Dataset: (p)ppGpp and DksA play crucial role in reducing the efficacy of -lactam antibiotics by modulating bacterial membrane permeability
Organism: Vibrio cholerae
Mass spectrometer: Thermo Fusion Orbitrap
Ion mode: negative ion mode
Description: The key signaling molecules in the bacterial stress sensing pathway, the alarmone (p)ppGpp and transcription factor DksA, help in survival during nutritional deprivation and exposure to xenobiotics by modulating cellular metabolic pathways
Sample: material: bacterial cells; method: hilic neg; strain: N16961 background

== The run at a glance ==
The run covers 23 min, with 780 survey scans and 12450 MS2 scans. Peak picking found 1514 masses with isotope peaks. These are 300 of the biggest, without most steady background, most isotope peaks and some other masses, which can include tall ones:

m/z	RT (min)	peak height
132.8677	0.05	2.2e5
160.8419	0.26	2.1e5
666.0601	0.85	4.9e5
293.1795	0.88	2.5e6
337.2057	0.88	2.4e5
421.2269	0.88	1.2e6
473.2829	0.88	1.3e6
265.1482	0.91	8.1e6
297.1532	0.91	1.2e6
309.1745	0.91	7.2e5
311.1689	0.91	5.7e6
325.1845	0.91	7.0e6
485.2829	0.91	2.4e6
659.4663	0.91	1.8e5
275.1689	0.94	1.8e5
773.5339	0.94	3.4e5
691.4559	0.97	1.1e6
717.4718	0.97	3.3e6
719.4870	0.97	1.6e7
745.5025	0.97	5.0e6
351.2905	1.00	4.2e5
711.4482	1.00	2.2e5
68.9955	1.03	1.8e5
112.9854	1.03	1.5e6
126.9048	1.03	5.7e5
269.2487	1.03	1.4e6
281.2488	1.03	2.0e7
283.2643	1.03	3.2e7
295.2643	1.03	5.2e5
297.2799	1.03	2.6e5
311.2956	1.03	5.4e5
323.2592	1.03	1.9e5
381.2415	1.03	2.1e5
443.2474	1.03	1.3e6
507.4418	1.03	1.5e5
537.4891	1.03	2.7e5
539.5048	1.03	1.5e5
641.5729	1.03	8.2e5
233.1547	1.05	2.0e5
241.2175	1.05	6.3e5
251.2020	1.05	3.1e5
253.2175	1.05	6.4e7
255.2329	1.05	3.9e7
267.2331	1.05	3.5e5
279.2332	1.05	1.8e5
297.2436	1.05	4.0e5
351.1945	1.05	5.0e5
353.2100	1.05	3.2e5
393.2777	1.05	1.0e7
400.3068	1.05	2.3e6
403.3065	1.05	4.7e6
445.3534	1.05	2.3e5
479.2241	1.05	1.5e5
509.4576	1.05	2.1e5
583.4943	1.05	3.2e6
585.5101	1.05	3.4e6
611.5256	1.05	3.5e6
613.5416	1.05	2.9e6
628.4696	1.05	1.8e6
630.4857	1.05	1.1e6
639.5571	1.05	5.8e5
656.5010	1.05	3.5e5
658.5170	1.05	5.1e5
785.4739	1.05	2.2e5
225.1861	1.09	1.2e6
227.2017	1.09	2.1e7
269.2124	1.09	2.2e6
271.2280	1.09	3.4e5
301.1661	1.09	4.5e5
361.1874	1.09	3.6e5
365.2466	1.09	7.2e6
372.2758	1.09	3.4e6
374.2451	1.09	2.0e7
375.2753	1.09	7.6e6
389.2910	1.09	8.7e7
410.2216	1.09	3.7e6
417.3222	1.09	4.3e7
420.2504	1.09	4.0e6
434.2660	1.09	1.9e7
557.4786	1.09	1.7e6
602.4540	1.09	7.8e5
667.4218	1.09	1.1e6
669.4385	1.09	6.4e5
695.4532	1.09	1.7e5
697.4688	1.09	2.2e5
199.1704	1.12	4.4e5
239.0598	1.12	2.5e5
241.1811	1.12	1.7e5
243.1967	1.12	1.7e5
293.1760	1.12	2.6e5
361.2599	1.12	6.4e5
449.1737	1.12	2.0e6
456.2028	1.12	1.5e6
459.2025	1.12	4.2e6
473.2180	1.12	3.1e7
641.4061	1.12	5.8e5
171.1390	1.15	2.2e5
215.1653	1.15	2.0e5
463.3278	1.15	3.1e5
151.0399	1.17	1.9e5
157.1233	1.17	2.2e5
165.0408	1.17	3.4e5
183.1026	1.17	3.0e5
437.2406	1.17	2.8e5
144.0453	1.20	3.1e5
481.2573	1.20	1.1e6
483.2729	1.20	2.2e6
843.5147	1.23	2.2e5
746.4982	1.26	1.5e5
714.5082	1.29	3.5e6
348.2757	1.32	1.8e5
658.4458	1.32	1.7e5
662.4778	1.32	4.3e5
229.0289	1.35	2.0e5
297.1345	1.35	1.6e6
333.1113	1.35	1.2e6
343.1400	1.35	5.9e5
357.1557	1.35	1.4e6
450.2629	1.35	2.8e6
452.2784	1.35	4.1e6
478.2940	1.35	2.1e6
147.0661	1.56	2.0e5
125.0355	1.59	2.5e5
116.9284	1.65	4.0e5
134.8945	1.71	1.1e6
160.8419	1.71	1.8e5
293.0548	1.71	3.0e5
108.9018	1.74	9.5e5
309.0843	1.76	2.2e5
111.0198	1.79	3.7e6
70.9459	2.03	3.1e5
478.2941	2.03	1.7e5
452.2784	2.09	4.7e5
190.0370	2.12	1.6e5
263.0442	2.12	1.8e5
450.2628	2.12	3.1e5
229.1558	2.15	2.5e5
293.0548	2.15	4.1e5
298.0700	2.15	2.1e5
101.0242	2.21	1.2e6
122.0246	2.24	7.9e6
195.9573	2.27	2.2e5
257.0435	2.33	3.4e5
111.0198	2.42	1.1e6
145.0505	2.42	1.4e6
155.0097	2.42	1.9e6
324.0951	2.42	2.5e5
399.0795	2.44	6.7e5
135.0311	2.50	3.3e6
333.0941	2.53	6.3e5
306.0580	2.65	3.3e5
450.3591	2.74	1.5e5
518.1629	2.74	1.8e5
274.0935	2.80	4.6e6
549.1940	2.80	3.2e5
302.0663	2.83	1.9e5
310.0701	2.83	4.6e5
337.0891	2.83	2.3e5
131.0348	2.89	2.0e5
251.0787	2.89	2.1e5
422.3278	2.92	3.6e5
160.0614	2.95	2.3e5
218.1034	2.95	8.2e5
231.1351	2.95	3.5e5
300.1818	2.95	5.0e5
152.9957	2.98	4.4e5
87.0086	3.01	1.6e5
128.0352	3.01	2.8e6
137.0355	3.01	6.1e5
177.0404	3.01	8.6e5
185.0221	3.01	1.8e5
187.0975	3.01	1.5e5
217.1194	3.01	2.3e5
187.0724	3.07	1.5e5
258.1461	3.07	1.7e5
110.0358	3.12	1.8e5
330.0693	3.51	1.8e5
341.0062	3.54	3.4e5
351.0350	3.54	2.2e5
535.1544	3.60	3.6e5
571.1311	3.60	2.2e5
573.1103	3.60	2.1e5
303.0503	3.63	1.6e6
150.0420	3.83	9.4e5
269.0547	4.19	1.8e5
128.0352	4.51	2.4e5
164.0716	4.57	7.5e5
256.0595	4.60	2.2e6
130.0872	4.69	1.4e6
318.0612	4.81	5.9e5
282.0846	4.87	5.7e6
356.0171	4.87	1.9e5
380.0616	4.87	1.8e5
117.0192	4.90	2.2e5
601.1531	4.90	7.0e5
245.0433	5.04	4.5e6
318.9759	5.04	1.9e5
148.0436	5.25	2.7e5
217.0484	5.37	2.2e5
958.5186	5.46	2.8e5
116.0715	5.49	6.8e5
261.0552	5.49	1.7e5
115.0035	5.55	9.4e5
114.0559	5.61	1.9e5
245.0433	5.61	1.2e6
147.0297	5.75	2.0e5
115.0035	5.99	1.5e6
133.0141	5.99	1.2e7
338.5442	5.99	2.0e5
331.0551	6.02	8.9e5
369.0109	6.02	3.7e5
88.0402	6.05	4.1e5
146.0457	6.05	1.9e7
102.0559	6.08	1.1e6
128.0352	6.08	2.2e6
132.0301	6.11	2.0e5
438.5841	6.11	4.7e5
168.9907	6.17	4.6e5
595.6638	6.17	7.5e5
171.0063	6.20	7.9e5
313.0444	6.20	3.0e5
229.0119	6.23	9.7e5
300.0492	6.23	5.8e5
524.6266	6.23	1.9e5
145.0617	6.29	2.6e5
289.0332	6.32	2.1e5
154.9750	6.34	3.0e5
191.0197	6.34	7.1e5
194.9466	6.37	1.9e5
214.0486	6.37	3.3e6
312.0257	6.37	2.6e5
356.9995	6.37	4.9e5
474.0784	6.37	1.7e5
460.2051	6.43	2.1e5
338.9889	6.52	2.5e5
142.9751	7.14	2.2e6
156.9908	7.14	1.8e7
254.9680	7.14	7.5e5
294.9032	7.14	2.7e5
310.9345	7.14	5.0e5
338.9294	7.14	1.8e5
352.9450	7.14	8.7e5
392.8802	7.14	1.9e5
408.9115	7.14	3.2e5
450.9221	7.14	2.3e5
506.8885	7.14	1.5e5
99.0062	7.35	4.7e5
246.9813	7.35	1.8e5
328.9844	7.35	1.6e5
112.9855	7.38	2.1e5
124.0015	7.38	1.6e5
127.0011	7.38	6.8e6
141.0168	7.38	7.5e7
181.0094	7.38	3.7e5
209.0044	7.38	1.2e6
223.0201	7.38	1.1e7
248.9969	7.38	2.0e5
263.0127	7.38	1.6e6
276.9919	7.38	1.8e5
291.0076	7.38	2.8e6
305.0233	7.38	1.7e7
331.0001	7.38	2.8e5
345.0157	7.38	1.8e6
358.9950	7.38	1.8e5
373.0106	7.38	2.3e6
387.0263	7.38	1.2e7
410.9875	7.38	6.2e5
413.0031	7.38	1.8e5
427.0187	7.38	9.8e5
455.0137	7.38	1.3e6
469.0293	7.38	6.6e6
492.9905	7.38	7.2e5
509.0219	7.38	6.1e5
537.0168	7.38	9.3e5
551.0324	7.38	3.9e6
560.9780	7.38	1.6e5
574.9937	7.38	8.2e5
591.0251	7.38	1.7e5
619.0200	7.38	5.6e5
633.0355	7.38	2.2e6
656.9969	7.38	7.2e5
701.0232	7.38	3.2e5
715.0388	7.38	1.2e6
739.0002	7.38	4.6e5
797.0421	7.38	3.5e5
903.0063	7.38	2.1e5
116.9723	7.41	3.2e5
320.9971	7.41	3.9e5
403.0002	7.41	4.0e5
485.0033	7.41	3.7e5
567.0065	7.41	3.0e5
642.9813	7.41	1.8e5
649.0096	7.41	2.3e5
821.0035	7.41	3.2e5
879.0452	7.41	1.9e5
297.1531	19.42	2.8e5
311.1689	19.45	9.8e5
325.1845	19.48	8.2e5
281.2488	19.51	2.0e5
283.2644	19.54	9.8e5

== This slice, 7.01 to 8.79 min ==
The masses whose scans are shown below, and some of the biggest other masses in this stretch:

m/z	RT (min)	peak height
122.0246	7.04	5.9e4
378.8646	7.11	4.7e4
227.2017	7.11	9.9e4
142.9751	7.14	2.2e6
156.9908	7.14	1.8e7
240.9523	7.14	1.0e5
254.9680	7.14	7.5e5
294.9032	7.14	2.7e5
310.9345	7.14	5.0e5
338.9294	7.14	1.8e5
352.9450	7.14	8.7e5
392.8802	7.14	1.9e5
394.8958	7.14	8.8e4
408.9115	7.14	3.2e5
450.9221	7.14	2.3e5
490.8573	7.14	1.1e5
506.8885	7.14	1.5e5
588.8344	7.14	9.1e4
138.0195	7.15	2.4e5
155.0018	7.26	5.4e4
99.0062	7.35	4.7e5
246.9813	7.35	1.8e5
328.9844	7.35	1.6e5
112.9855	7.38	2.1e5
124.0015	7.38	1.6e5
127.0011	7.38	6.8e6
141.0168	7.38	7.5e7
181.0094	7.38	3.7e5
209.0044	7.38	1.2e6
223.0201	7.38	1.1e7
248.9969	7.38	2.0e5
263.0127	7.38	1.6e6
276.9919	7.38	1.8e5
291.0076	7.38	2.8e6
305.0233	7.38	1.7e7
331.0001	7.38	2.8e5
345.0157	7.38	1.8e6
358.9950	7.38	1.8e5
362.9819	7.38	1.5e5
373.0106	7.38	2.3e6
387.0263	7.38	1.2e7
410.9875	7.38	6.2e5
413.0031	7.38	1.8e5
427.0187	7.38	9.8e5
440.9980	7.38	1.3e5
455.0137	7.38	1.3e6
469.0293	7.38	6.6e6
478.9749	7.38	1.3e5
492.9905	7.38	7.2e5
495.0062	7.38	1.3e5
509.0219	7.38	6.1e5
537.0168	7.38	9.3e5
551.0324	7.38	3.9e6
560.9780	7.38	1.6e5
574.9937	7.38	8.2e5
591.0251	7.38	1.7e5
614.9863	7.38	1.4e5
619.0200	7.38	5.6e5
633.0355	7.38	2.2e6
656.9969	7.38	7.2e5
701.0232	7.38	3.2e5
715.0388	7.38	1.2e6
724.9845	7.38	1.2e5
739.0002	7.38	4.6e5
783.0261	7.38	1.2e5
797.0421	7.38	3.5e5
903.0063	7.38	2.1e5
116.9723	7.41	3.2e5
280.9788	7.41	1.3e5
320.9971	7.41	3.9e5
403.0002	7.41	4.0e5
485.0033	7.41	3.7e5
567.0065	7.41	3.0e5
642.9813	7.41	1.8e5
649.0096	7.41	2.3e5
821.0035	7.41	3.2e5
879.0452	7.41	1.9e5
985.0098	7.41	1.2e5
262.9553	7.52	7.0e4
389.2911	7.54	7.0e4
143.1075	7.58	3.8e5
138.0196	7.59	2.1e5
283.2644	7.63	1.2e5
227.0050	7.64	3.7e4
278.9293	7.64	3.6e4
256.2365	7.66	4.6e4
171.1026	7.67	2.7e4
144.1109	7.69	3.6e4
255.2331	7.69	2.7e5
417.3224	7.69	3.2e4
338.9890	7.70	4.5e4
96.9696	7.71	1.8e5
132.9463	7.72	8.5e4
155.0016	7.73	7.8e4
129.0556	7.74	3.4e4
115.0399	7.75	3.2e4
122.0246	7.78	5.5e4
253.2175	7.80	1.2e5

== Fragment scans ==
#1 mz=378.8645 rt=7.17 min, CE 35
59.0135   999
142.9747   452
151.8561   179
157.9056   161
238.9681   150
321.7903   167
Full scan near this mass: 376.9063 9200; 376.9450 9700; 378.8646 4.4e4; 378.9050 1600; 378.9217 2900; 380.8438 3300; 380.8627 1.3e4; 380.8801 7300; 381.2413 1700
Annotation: Likely inorganic or metal-containing ion. (p = 0.65)

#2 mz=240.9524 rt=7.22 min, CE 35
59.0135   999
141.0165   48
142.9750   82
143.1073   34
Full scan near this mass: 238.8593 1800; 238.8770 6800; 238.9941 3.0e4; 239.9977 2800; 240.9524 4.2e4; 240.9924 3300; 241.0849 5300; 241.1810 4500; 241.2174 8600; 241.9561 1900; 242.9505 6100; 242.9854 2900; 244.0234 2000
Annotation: Probably not a sample metabolite as such: salt cluster ion, C5H7O6K2-. (p = 0.97)

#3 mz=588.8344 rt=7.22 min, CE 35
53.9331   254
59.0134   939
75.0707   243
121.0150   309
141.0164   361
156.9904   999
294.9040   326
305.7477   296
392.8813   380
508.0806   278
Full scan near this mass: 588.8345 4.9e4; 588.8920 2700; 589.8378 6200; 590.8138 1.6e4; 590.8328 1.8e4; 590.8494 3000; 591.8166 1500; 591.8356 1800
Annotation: Probably not a sample metabolite as such: salt cluster ion, C8H7O14ClF3Na4K2-. (p = 0.64)

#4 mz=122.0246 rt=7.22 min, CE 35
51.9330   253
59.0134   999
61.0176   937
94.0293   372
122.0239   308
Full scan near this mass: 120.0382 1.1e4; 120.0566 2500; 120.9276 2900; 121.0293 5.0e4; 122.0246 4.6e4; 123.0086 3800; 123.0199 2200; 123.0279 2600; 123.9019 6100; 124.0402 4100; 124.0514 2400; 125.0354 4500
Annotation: Best ion formula, uncertain: C6H4NO2-. This scan alone may not settle the call.

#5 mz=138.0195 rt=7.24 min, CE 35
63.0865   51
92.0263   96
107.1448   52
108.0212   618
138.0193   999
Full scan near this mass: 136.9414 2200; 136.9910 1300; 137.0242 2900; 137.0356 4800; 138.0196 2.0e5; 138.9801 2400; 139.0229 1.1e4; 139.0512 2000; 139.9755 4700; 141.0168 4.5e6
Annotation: Ion C6H4NO3-, likely [M-H]- of C6H5NO3; structure open.

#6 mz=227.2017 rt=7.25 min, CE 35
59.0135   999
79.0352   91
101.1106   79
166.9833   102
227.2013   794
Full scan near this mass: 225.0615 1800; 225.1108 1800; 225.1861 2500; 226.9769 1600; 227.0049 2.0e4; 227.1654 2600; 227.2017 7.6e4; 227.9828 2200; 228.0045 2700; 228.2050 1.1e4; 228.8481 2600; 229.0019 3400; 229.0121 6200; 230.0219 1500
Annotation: Ion C14H27O2-, likely [M-H]- of C14H28O2; structure open. (p = 0.75).
Ranked candidates for C14H28O2 [M-H]-:
- Dodecyl acetate, CCCCCCCCCCCCOC(C)=O, p=0.25
- dodecan-6-yl acetate, CCCCCCC(CCCCC)OC(C)=O, p=0.04
- something else, p=0.71
Peak formulas, by exact mass:
- 59.0135 = C2H3O2-
- 227.2013 = C14H27O2- (precursor)

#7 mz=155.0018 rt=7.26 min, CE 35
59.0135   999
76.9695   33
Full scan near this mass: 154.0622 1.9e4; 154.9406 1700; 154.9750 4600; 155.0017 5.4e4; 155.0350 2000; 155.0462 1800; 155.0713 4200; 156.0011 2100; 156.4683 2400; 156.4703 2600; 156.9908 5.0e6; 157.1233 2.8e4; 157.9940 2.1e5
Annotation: Best ion formula, uncertain: C3H7O5S-. This spectrum alone may not be enough to confirm it. (p = 0.84).
Ranked candidates for C3H8O5S [M-H]-:
- LLQ, O=S(=O)(O)CC(O)CO, p=0.45
- 2,2-dihydroxypropane-1-sulfonic acid, CC(O)(O)CS(=O)(=O)O, p=0.03
- something else, p=0.52
Peak formulas, by exact mass:
- 59.0135 = C2H3O2-

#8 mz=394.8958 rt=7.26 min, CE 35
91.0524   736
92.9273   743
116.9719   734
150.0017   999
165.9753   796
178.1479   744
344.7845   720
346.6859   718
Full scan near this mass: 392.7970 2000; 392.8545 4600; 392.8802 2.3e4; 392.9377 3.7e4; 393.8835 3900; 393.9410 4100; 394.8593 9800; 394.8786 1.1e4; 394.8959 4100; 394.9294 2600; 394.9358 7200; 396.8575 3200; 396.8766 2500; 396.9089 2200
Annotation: Likely inorganic or metal-containing ion. (p = 0.65) The spectrum may be mixed.

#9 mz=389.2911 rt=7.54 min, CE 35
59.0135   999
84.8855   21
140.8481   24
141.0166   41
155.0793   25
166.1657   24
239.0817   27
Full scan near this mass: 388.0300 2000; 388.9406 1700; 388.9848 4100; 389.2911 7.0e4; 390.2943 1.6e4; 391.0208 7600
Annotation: Composition C21H41O6-; not identified further. (p = 0.91).
Peak formulas, by exact mass:
- 59.0135 = C2H3O2-

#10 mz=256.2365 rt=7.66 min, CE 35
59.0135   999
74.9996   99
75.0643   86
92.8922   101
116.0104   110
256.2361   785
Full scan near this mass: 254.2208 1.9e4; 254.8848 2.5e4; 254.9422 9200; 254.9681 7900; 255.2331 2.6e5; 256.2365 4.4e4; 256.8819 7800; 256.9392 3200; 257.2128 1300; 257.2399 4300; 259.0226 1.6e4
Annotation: Ion C16H31O2-, likely [M-H]- of C16H32O2; structure open. What was isolated is the M+1 isotope of that ion. (p = 0.74)

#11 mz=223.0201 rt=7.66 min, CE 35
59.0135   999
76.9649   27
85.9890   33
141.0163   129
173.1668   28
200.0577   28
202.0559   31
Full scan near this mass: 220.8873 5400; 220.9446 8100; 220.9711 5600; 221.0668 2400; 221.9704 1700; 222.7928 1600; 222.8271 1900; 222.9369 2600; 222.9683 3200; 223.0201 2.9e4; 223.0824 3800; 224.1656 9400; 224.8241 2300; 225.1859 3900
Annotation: Probably not a sample metabolite as such: salt cluster ion, C6H9O6Na2-. This scan alone may not settle the call. (p = 0.95)

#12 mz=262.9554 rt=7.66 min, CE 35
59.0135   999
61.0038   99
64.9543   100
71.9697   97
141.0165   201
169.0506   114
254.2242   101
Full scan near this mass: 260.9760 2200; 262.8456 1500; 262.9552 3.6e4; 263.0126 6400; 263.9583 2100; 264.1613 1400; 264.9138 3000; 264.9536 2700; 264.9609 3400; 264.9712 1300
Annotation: Probably not a sample metabolite as such: salt cluster ion, C4H6O8ClNa2-. This scan alone may not settle the call. (p = 0.95)

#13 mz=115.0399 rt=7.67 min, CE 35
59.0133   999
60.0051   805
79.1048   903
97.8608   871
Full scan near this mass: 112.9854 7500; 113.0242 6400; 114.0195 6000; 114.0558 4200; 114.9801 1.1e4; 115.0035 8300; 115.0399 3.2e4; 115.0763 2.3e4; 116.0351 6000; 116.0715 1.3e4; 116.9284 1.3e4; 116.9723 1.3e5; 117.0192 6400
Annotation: Best ion formula, uncertain: C5H7O3-. Much of the strong signal is not assigned to this ion. The spectrum may be mixed.

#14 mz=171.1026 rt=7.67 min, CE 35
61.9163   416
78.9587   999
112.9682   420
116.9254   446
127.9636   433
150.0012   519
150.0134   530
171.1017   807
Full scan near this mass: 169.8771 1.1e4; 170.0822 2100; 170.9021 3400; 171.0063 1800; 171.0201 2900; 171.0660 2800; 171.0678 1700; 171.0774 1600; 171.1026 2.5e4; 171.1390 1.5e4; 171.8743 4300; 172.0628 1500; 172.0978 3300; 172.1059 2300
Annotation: Best ion formula, uncertain: C9H15O3-. Much of the strong signal is not assigned to this ion. The spectrum may be mixed.

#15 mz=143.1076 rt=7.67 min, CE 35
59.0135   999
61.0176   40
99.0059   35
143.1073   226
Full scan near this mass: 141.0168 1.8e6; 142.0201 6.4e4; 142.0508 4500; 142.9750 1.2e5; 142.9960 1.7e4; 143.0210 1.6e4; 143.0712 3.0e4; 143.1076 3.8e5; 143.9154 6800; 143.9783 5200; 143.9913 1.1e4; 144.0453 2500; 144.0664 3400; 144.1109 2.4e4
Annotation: Ion C8H15O2-, likely [M-H]- of C8H16O2; structure open. (p = 0.76).
Ranked candidates for C8H16O2 [M-H]-:
- Hexyl acetate, CCCCCCOC(C)=O, p=0.25
- something else, p=0.75
Peak formulas, by exact mass:
- 59.0135 = C2H3O2-
- 143.1073 = C8H15O2- (precursor)

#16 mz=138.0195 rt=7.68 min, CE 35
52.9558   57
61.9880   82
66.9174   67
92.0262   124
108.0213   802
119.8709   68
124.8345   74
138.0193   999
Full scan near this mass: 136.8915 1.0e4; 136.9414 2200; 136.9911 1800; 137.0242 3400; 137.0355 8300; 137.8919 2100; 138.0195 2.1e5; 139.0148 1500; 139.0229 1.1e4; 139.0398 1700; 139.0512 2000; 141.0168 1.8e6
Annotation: Composition C6H4NO3-; not identified further.

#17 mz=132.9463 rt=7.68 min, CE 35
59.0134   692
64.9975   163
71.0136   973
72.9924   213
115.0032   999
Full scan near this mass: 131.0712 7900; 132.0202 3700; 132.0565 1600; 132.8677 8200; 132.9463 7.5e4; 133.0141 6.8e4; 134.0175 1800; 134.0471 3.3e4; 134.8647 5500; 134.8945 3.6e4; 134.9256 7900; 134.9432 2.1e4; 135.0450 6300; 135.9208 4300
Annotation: Not annotated. The spectrum may be mixed.

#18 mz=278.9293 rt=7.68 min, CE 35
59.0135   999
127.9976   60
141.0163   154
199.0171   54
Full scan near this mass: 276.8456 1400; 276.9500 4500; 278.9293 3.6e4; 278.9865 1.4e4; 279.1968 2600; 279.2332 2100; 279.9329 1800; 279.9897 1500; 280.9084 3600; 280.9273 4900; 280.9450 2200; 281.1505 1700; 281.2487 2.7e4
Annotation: Probably not a sample metabolite as such: salt cluster ion, C4H6O8ClNaK-. This scan alone may not settle the call. (p = 0.95)

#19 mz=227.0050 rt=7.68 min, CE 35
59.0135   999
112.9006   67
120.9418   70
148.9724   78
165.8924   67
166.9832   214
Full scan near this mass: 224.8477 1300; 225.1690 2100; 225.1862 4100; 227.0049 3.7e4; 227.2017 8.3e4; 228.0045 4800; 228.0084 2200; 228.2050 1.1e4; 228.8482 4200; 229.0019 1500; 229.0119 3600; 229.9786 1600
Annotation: Ranked ion formulas (unconfirmed): C6H11O5S2- 0.34. The spectrum may be mixed.

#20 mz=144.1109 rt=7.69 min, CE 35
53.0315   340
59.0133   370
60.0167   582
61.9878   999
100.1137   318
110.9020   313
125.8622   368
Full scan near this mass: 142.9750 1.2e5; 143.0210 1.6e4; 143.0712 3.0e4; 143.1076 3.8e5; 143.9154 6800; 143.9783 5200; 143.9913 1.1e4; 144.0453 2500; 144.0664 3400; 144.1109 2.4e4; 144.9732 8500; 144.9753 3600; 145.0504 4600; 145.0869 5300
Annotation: Composition C8H15O2-; not identified further. What was isolated is the M+1 isotope of that ion. The spectrum may be mixed.

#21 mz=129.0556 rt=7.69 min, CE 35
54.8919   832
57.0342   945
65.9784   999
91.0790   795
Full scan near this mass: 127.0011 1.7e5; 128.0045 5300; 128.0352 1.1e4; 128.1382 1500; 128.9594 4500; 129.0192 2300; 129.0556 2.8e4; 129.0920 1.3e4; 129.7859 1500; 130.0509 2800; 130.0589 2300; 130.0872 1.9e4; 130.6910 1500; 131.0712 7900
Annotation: Best ion formula, uncertain: C6H9O3-. Much of the strong signal is not assigned to this ion.

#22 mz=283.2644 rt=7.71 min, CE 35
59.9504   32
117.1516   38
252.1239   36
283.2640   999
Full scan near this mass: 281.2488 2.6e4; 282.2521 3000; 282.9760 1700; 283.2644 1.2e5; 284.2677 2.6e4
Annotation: Best ion formula, uncertain: C18H35O2-.

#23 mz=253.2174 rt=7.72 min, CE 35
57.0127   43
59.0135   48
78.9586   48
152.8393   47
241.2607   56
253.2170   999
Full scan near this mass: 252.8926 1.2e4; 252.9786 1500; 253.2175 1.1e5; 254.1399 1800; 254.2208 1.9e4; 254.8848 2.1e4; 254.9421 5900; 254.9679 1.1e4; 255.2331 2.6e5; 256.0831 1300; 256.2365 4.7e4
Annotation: Best ion formula, uncertain: C16H29O2-.

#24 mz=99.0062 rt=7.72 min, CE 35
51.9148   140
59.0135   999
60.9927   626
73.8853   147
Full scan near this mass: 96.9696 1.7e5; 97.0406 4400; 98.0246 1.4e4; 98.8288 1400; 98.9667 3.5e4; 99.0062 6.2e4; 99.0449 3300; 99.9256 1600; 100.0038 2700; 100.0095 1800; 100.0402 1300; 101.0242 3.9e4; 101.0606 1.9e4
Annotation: Probably not a sample metabolite as such: salt cluster ion, C2H4O3Na-. This scan alone may not settle the call. (p = 0.95)

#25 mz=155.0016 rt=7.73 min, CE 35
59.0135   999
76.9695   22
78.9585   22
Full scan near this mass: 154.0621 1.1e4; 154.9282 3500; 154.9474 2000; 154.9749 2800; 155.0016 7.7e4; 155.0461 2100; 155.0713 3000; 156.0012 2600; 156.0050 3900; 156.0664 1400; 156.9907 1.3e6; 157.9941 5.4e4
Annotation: Best ion formula, uncertain: C3H7O5S-. This spectrum alone may not be enough to confirm it. (p = 0.84).
Ranked candidates for C3H8O5S [M-H]-:
- LLQ, O=S(=O)(O)CC(O)CO, p=0.45
- 2,2-dihydroxypropane-1-sulfonic acid, CC(O)(O)CS(=O)(=O)O, p=0.03
- something else, p=0.52
Peak formulas, by exact mass:
- 59.0135 = C2H3O2-

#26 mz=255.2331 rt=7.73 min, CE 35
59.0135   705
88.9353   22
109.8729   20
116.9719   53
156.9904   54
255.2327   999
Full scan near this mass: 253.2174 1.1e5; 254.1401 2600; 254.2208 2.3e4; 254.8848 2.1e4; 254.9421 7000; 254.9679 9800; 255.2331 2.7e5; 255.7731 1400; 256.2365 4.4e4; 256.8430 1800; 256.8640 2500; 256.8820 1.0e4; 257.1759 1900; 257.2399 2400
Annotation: Ion C16H31O2-, likely [M-H]- of C16H32O2; structure open. (p = 0.79).
Ranked candidates for C16H32O2 [M-H]-:
- Palmitic acid, CCCCCCCCCCCCCCCC(=O)O, p=0.35
- Tetradecyl acetate, CCCCCCCCCCCCCCOC(C)=O, p=0.11
- something else, p=0.54
Peak formulas, by exact mass:
- 59.0135 = C2H3O2-
- 255.2327 = C16H31O2- (precursor)

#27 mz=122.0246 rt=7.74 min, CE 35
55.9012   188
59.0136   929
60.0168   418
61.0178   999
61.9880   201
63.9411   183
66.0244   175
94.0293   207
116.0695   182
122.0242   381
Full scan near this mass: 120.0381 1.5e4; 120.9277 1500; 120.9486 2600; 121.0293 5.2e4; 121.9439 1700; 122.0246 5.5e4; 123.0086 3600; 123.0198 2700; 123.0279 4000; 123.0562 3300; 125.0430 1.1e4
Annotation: Best ion formula, uncertain: C6H4NO2-.

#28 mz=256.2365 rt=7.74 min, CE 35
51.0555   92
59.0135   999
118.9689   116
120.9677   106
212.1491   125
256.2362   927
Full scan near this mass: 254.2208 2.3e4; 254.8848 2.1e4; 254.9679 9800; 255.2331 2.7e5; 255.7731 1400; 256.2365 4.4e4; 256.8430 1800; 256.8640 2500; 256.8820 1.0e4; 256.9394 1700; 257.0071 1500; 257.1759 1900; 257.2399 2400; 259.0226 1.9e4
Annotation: Ion C16H31O2-, likely [M-H]- of C16H32O2; structure open. What was isolated is the M+1 isotope of that ion. (p = 0.74)

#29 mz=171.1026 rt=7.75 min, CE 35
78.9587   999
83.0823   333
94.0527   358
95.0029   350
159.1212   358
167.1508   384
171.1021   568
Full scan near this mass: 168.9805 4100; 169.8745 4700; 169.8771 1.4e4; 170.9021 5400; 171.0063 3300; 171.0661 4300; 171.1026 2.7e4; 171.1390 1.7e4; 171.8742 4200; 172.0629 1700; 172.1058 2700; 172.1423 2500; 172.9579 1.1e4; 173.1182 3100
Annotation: Best ion formula, uncertain: C9H15O3-. This scan alone may not settle the call. Much of the strong signal is not assigned to this ion. The spectrum may be mixed.

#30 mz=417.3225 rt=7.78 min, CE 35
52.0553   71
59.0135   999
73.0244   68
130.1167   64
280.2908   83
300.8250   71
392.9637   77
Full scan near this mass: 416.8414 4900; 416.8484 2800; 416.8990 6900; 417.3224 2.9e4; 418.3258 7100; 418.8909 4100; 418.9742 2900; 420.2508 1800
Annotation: Best ion formula, uncertain: C23H45O6-. (p = 0.75).
Peak formulas, by exact mass:
- 59.0135 = C2H3O2-

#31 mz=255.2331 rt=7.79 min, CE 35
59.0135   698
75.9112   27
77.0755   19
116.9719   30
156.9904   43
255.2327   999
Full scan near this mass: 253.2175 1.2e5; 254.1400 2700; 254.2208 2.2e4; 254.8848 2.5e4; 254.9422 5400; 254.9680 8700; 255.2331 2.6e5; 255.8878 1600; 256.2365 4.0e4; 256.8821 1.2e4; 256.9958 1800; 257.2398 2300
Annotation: Ion C16H31O2-, likely [M-H]- of C16H32O2; structure open. (p = 0.79).
Ranked candidates for C16H32O2 [M-H]-:
- Palmitic acid, CCCCCCCCCCCCCCCC(=O)O, p=0.35
- Tetradecyl acetate, CCCCCCCCCCCCCCOC(C)=O, p=0.11
- something else, p=0.54
Peak formulas, by exact mass:
- 59.0135 = C2H3O2-
- 255.2327 = C16H31O2- (precursor)

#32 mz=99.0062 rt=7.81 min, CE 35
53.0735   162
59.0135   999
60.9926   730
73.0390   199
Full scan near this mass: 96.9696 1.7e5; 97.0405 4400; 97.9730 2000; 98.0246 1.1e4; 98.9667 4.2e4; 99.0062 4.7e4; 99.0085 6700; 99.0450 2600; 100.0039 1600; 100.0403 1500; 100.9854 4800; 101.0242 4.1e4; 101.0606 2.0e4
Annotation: Probably not a sample metabolite as such: salt cluster ion, C2H4O3Na-. This scan alone may not settle the call. (p = 0.95) The spectrum may be mixed.

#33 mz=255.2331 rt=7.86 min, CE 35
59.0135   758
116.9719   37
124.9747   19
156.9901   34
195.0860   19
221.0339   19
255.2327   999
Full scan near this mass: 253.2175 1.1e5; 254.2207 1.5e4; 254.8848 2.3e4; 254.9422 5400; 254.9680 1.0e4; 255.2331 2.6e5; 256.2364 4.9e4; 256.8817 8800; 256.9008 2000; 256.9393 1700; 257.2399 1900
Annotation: Ion C16H31O2-, likely [M-H]- of C16H32O2; structure open. (p = 0.79).
Ranked candidates for C16H32O2 [M-H]-:
- Palmitic acid, CCCCCCCCCCCCCCCC(=O)O, p=0.35
- Tetradecyl acetate, CCCCCCCCCCCCCCOC(C)=O, p=0.11
- something else, p=0.54
Peak formulas, by exact mass:
- 59.0135 = C2H3O2-
- 255.2327 = C16H31O2- (precursor)

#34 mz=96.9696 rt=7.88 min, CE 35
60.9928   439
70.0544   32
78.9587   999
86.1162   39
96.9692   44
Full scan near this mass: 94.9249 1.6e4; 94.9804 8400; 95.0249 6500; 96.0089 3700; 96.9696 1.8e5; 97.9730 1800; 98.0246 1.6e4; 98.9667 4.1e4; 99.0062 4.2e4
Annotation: Composition H2O4P-; not identified further. May be an in-source fragment. (p = 0.95).
Peak formulas, by exact mass:
- 78.9587 = O3P-
- 96.9692 = H2O4P- (precursor)

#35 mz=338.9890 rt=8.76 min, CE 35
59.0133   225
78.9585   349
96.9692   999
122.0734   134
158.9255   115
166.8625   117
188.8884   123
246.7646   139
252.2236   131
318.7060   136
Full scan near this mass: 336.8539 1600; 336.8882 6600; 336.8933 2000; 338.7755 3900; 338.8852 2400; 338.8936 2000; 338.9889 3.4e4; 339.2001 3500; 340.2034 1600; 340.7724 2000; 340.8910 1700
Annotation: Ion C6H13O12P2-, likely [M-H]- of C6H14O12P2; structure open. (p = 0.74). Likely class: Organooxygen compounds. This scan alone may not settle the call.
Ranked candidates for C6H14O12P2 [M-H]-:
- 1,6-di-O-phosphono-fructose, O=C(COP(=O)(O)O)C(O)C(O)C(O)COP(=O)(O)O, p=0.21
- Fosfructose, O=P(O)(O)OCC1OC(O)(COP(=O)(O)O)C(O)C1O, p=0.10
- Glucose-1,6-diphosphate, O=P(O)(O)OCC1OC(OP(=O)(O)O)C(O)C(O)C1O, p=0.08
- Fructose 2,6-bisphosphate, O=P(O)(O)OCC1OC(CO)(OP(=O)(O)O)C(O)C1O, p=0.05
- something else, p=0.56
Peak formulas, by exact mass:
- 59.0133 = C2H3O2-
- 78.9585 = O3P-
- 96.9692 = H2O4P-

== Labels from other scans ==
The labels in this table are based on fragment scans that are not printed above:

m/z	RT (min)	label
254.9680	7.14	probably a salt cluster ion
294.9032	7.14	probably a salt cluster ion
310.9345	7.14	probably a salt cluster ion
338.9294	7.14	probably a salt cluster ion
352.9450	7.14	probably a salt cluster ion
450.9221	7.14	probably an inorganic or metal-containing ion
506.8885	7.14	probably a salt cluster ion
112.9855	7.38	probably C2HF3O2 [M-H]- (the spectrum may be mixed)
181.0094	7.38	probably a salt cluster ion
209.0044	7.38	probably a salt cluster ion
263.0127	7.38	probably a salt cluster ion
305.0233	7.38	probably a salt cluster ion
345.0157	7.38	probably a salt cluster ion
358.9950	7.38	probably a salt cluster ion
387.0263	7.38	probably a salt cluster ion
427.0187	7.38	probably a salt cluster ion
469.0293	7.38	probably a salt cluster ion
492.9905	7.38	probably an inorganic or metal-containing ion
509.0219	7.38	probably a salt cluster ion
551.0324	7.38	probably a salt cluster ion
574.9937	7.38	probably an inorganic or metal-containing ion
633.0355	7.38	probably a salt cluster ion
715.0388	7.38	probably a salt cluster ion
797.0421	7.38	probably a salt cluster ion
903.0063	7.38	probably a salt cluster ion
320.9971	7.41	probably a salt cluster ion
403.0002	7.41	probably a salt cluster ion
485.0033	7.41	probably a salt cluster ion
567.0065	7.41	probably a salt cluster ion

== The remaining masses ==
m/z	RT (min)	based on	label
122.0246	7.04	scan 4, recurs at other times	tentatively C6H4NO2- (perhaps background, or a peak's tail)
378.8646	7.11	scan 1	probably an inorganic or metal-containing ion
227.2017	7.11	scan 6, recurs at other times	probably C14H28O2 [M-H]- (perhaps background, or a peak's tail)
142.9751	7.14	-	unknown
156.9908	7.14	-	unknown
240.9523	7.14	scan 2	probably a salt cluster ion
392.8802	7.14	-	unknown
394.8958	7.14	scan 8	probably an inorganic or metal-containing ion
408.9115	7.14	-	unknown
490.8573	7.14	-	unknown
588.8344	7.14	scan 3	probably a salt cluster ion
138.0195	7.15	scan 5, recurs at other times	probably C6H5NO3 [M-H]- (perhaps background, or a peak's tail)
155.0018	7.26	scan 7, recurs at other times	tentatively C3H7O5S- (perhaps background, or a peak's tail)
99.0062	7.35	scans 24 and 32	probably a salt cluster ion
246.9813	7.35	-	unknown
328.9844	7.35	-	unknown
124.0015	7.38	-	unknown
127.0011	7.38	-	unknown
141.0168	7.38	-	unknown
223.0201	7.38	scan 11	probably a salt cluster ion
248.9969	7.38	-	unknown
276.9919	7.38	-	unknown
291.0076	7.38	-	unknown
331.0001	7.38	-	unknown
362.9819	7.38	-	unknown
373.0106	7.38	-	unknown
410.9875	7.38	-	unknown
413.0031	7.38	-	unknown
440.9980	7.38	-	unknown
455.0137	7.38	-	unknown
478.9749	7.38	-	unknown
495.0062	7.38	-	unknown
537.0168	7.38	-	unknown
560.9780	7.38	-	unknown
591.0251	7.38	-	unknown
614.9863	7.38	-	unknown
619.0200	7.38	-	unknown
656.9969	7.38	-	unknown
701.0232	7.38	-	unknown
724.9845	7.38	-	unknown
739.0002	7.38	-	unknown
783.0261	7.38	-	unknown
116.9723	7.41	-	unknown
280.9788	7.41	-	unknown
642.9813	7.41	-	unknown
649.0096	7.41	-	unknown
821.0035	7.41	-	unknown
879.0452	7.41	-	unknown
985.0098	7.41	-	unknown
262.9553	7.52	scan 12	probably a salt cluster ion
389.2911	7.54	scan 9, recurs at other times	C21H41O6- (perhaps background, or a peak's tail)
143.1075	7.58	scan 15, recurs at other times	probably C8H16O2 [M-H]- (perhaps background, or a peak's tail)
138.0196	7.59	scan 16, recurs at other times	probably C6H4NO3- (perhaps background, or a peak's tail)
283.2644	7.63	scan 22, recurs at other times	tentatively C18H35O2- (perhaps background, or a peak's tail)
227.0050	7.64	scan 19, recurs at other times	unknown (perhaps background, or a peak's tail)
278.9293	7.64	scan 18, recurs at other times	probably a salt cluster ion (perhaps background, or a peak's tail)
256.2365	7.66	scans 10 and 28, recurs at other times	perhaps an isotope peak of C16H31O2- (perhaps background, or a peak's tail)
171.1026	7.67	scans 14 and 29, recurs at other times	tentatively C9H15O3- (the spectrum may be mixed) (perhaps background, or a peak's tail)
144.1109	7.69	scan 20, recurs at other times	perhaps an isotope peak of C8H15O2- (perhaps background, or a peak's tail)
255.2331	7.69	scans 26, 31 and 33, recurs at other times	probably C16H32O2 [M-H]- (perhaps background, or a peak's tail)
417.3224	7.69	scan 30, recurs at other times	tentatively C23H45O6- (perhaps background, or a peak's tail)
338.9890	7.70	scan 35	probably C6H14O12P2 [M-H]-
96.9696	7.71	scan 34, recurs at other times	probably H2O4P- (perhaps background, or a peak's tail)
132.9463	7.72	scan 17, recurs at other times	unknown (perhaps background, or a peak's tail)
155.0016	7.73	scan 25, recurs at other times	tentatively C3H7O5S- (perhaps background, or a peak's tail)
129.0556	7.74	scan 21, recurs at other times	tentatively C6H9O3- (the spectrum may be mixed) (perhaps background, or a peak's tail)
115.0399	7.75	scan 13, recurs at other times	tentatively C5H7O3- (the spectrum may be mixed) (perhaps background, or a peak's tail)
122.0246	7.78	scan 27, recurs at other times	tentatively C6H4NO2- (perhaps background, or a peak's tail)
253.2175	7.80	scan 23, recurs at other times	tentatively C16H29O2- (perhaps background, or a peak's tail)